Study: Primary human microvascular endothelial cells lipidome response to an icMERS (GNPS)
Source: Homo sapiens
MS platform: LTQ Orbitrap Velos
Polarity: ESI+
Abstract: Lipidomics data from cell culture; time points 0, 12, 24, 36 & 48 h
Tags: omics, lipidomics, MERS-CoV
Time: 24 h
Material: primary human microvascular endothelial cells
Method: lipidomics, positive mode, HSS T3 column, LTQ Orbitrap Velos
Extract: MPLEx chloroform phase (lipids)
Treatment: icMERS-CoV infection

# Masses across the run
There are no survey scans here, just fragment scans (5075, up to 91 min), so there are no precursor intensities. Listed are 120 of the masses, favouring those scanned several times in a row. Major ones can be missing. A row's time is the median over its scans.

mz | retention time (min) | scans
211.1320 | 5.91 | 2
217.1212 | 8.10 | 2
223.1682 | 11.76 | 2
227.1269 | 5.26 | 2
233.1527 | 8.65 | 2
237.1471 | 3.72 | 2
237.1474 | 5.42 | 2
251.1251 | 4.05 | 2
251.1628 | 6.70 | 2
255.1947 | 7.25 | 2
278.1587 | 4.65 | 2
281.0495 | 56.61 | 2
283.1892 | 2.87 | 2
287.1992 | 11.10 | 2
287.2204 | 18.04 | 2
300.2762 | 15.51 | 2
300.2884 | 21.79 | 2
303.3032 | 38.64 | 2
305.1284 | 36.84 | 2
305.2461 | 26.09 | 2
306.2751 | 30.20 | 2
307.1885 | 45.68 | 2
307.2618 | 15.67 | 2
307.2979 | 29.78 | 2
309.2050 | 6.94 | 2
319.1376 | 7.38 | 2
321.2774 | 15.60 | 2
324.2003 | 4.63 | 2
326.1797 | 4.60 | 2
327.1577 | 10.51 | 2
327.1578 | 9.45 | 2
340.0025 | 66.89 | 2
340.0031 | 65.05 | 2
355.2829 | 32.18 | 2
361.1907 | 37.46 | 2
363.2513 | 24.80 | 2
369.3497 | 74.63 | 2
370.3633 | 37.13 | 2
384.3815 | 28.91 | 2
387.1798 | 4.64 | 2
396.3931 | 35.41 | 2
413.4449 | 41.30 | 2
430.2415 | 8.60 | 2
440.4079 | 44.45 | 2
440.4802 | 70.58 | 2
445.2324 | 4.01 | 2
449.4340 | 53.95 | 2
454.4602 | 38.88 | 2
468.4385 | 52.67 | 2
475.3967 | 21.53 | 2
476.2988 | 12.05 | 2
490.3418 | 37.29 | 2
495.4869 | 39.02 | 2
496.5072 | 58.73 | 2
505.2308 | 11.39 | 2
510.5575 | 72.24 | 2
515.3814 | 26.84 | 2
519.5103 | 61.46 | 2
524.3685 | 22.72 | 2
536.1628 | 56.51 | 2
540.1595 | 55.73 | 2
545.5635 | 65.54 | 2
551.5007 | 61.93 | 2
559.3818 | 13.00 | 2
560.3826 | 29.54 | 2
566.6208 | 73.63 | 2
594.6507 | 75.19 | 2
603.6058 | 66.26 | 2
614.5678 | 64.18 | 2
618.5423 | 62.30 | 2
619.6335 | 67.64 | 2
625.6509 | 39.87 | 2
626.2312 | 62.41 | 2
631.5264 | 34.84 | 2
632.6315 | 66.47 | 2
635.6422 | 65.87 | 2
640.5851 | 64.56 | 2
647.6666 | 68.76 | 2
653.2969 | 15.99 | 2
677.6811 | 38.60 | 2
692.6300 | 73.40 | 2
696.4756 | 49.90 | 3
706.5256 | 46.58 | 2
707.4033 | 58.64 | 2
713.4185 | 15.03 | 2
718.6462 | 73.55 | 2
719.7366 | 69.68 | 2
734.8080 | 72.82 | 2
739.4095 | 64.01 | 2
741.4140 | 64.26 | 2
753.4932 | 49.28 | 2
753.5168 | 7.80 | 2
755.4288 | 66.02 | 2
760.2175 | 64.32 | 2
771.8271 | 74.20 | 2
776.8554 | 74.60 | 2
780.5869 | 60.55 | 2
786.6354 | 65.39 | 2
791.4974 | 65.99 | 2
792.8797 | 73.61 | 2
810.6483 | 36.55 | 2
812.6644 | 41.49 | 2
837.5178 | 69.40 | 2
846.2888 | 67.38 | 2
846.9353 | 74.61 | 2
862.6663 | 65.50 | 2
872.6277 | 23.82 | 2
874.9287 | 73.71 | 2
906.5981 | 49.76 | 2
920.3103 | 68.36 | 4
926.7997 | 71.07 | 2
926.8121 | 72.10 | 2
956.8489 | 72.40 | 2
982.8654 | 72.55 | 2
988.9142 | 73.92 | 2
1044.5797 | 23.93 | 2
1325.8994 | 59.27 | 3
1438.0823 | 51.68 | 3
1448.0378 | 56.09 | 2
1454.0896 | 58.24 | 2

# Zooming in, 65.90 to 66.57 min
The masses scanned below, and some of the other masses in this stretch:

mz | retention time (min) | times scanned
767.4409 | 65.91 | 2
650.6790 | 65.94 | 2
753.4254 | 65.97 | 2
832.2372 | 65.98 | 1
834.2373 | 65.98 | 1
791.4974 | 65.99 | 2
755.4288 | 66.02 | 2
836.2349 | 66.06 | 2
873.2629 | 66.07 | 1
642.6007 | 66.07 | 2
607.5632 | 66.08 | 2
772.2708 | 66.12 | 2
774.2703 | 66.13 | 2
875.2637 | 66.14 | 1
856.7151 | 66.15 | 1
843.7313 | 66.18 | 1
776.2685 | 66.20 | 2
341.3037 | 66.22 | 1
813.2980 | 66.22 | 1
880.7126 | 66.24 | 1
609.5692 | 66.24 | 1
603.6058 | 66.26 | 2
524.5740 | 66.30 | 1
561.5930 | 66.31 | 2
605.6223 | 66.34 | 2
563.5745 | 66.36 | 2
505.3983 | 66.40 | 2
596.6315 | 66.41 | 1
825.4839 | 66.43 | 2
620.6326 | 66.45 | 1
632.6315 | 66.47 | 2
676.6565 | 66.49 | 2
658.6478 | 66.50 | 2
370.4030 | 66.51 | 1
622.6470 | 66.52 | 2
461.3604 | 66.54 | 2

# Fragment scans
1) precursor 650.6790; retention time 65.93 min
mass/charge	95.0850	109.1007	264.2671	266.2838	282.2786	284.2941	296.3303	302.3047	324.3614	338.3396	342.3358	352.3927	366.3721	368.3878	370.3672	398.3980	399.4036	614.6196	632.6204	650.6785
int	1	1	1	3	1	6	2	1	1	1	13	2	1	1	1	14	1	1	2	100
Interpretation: Reads as inorganic or metal-containing ion. This scan alone may not settle the call.

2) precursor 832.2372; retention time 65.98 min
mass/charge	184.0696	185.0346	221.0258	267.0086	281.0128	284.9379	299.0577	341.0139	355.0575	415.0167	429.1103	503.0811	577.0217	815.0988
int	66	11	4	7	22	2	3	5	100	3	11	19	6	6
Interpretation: Reads as siloxane background ion. This scan alone may not settle the call.

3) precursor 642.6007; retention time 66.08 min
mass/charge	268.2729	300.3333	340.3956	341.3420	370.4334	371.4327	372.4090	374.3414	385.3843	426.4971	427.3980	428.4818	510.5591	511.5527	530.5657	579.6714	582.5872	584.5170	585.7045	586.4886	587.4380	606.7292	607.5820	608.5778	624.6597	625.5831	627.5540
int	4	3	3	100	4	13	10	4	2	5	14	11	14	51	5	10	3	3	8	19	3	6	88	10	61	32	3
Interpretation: Tentative composition C39H80NO5+.

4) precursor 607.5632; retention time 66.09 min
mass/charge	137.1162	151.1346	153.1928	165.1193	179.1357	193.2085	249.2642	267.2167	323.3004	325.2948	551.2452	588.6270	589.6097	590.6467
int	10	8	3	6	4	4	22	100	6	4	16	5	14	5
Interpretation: Tentative composition C39H75O4+. This scan alone may not settle the call.

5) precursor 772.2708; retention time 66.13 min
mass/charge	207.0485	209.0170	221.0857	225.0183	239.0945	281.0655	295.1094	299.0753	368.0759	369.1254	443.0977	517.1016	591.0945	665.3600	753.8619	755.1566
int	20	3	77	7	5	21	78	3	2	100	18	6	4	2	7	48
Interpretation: Reads as siloxane background ion. This scan alone may not settle the call.

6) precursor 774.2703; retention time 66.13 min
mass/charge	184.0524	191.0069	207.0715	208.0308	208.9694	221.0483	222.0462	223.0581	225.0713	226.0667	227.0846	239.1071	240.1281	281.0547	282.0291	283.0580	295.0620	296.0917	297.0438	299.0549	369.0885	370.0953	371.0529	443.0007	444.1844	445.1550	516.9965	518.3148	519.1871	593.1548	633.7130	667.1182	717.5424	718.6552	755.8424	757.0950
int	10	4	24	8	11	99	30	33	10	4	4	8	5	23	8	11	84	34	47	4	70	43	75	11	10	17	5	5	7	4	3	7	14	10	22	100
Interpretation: Reads as siloxane background ion. This scan alone may not settle the call.

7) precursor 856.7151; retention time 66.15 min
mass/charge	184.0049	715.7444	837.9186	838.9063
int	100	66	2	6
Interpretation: Tentative composition C50H99NO7P+. This scan alone may not settle the call. Much of the strong signal is not assigned to this ion.

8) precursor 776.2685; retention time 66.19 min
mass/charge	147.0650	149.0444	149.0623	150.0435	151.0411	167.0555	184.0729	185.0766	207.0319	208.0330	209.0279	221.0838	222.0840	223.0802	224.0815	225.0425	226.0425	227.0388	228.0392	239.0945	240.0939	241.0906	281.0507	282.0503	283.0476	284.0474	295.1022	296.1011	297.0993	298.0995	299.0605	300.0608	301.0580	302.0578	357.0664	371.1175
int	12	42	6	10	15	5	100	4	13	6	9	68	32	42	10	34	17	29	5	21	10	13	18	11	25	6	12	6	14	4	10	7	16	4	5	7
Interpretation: Reads as siloxane background ion. This scan alone may not settle the call.

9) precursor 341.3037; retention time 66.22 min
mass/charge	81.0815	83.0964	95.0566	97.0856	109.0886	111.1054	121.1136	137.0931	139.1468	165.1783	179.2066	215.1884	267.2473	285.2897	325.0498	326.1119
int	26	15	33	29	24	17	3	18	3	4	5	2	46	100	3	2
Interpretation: Tentative composition C21H41O3+. This scan alone may not settle the call.

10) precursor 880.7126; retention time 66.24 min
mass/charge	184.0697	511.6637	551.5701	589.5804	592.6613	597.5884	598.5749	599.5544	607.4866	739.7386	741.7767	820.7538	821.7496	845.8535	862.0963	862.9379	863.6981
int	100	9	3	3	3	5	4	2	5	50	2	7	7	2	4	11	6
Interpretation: Tentative composition C52H99NO7P+.

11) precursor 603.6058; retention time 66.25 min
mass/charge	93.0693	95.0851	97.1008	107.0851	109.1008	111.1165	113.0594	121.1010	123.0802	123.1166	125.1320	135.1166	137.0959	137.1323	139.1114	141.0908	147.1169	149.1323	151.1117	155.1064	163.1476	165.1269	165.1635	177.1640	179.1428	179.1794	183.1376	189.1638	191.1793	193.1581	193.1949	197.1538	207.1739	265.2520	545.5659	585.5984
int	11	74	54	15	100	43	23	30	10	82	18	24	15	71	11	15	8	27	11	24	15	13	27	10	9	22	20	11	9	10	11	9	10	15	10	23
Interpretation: Formula only (level 4): ion C41H79O2+; adduct uncertain.
Peaks:
- 545.5659 = C38H73O+ (loss of C3H6O)
- 265.2520 = C18H33O+
- 207.1739 = C14H23O+
- 197.1538 = C12H21O2+
- 193.1949 = C14H25+
- 193.1581 = C13H21O+
- 191.1793 = C14H23+
- 189.1638 = C14H21+
- 183.1376 = C11H19O2+
- 179.1794 = C13H23+
- 179.1428 = C12H19O+
- 177.1640 = C13H21+
- 165.1635 = C12H21+
- 165.1269 = C11H17O+
- 163.1476 = C12H19+
- 155.1064 = C9H15O2+
- 151.1117 = C10H15O+
- 149.1323 = C11H17+
- 147.1169 = C11H15+
- 141.0908 = C8H13O2+
- 139.1114 = C9H15O+
- 137.1323 = C10H17+
- 137.0959 = C9H13O+
- 135.1166 = C10H15+
- 125.1320 = C9H17+
- 123.1166 = C9H15+
- 123.0802 = C8H11O+
- 121.1010 = C9H13+
- 113.0594 = C6H9O2+
- 111.1165 = C8H15+
- 109.1008 = C8H13+
- 107.0851 = C8H11+
- 97.1008 = C7H13+
- 95.0851 = C7H11+
- 93.0693 = C7H9+

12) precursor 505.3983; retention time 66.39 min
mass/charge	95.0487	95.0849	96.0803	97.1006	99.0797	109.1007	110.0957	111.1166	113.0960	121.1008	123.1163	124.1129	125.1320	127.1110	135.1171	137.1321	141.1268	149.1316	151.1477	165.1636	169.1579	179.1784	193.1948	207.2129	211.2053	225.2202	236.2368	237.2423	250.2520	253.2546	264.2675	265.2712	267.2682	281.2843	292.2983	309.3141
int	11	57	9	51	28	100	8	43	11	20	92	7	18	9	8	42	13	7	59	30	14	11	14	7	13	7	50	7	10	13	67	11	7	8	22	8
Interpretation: Ranked ion formulas (unconfirmed): C30H53N2O4+, score 0.78. If right, neutral C30H52N2O4, [M+H]+. Assuming C30H53N2O4+: peaks explained: 309.3141 C21H41O+, 292.2983 C20H38N+, 267.2682 C18H35O+, 264.2675 C18H34N+, 250.2520 C17H32N+, 236.2368 C16H30N+, 225.2202 C15H29O+, 211.2053 C14H27O+, 193.1948 C14H25+, 179.1784 C13H23+, 169.1579 C11H21O+, 165.1636 C12H21+, 151.1477 C11H19+, 149.1316 C11H17+, 141.1268 C9H17O+, 137.1321 C10H17+, 135.1171 C10H15+, 127.1110 C8H15O+, 125.1320 C9H17+, 123.1163 C9H15+, 121.1008 C9H13+, 113.0960 C7H13O+, 111.1166 C8H15+, 110.0957 C7H12N+, 109.1007 C8H13+, 99.0797 C6H11O+, 97.1006 C7H13+, 96.0803 C6H10N+, 95.0849 C7H11+, 95.0487 C6H7O+. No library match.

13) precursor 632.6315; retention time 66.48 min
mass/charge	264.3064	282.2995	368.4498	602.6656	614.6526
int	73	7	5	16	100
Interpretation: The ion is C42H82NO2+. This scan alone may not settle the call. Much of the strong signal is not assigned to this ion.

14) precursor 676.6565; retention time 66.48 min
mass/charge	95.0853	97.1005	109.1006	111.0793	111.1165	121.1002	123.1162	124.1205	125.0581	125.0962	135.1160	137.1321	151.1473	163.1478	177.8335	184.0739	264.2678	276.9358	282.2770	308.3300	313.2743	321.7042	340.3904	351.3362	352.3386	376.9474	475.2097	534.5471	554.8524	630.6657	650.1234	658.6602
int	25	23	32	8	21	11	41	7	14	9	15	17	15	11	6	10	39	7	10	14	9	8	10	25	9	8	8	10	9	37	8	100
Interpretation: The fragments point to ceramide: Cer 18:1;O2/26:1, C44H85NO3, [M+H]+.
Peaks:
- 308.3300 = C21H42N+
- 282.2770 = C18H36NO+
- 264.2678 = C18H34N+
- 163.1478 = C12H19+
- 151.1473 = C11H19+
- 137.1321 = C10H17+
- 135.1160 = C10H15+
- 125.0962 = C8H13O+
- 123.1162 = C9H15+
- 121.1002 = C9H13+
- 111.1165 = C8H15+
- 111.0793 = C7H11O+
- 109.1006 = C8H13+
- 97.1005 = C7H13+
- 95.0853 = C7H11+

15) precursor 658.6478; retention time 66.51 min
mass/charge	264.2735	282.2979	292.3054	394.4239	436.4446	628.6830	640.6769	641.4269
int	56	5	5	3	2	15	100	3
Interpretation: Elutes with scan 14, and together they fit one molecule, C44H85NO3, as [M+H]+ there and [M+H-H2O]+ here. So this ion is probably C44H84NO2+.

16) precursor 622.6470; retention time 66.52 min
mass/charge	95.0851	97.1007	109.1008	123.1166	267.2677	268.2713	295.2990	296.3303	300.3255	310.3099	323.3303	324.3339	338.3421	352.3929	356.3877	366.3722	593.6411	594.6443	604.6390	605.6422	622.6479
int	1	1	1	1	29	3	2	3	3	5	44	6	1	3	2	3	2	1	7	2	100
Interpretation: Tentative composition C41H84NO2+.
Peaks:
- 622.6479 = C41H84NO2+ (precursor)
- 604.6390 = C41H82NO+ (loss of H2O)
- 366.3722 = C24H48NO+
- 356.3877 = C23H50NO+
- 352.3929 = C24H50N+
- 323.3303 = C22H43O+
- 310.3099 = C20H40NO+
- 300.3255 = C19H42NO+
- 296.3303 = C20H42N+
- 295.2990 = C20H39O+
- 267.2677 = C18H35O+

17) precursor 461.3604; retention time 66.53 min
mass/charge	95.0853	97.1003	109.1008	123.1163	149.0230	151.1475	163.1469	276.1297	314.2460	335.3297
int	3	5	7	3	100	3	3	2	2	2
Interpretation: The ion is C29H49O4+.
Peaks:
- 149.0230 = C8H5O3+
- 109.1008 = C8H13+
- 97.1003 = C7H13+

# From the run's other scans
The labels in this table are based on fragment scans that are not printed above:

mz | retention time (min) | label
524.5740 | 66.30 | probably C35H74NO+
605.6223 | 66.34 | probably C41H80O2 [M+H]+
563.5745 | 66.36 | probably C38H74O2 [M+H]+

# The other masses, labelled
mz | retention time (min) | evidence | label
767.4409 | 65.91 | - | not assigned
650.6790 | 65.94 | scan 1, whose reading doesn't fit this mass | not assigned
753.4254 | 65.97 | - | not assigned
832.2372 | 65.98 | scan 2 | probably a siloxane background ion
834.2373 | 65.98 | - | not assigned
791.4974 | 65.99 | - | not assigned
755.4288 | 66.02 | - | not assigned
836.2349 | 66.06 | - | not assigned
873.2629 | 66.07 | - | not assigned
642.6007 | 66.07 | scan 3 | tentatively C39H80NO5+
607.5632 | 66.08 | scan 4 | tentatively C39H75O4+
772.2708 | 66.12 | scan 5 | probably a siloxane background ion
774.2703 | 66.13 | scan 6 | probably a siloxane background ion
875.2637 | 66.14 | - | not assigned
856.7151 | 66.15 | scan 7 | tentatively C50H99NO7P+ (the spectrum may be mixed)
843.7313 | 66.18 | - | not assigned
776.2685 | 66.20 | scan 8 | probably a siloxane background ion
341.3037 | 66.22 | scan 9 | tentatively C21H41O3+
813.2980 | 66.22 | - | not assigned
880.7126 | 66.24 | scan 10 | tentatively C52H99NO7P+
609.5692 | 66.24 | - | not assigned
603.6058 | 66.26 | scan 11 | C41H79O2+
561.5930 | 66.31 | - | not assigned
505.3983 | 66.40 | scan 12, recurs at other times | not assigned (perhaps background, or a peak's tail)
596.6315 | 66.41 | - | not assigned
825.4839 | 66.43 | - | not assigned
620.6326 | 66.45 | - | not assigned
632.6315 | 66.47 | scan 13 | probably C42H82NO2+ (the spectrum may be mixed)
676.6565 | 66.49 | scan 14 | Cer 18:1;O2/26:1, C44H85NO3 [M+H]+
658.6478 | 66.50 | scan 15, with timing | probably [M+H-H2O]+ of the molecule that gives 676.6565 (Cer 18:1;O2/26:1)
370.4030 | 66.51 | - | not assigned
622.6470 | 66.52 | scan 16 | tentatively C41H84NO2+
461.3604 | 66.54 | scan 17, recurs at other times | C29H49O4+ (perhaps background, or a peak's tail)

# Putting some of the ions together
- At 66.49 min, 2 masses probably come from one molecule, Cer 18:1;O2/26:1 (C44H85NO3): 676.6565 [M+H]+ and 658.6478 [M+H-H2O]+.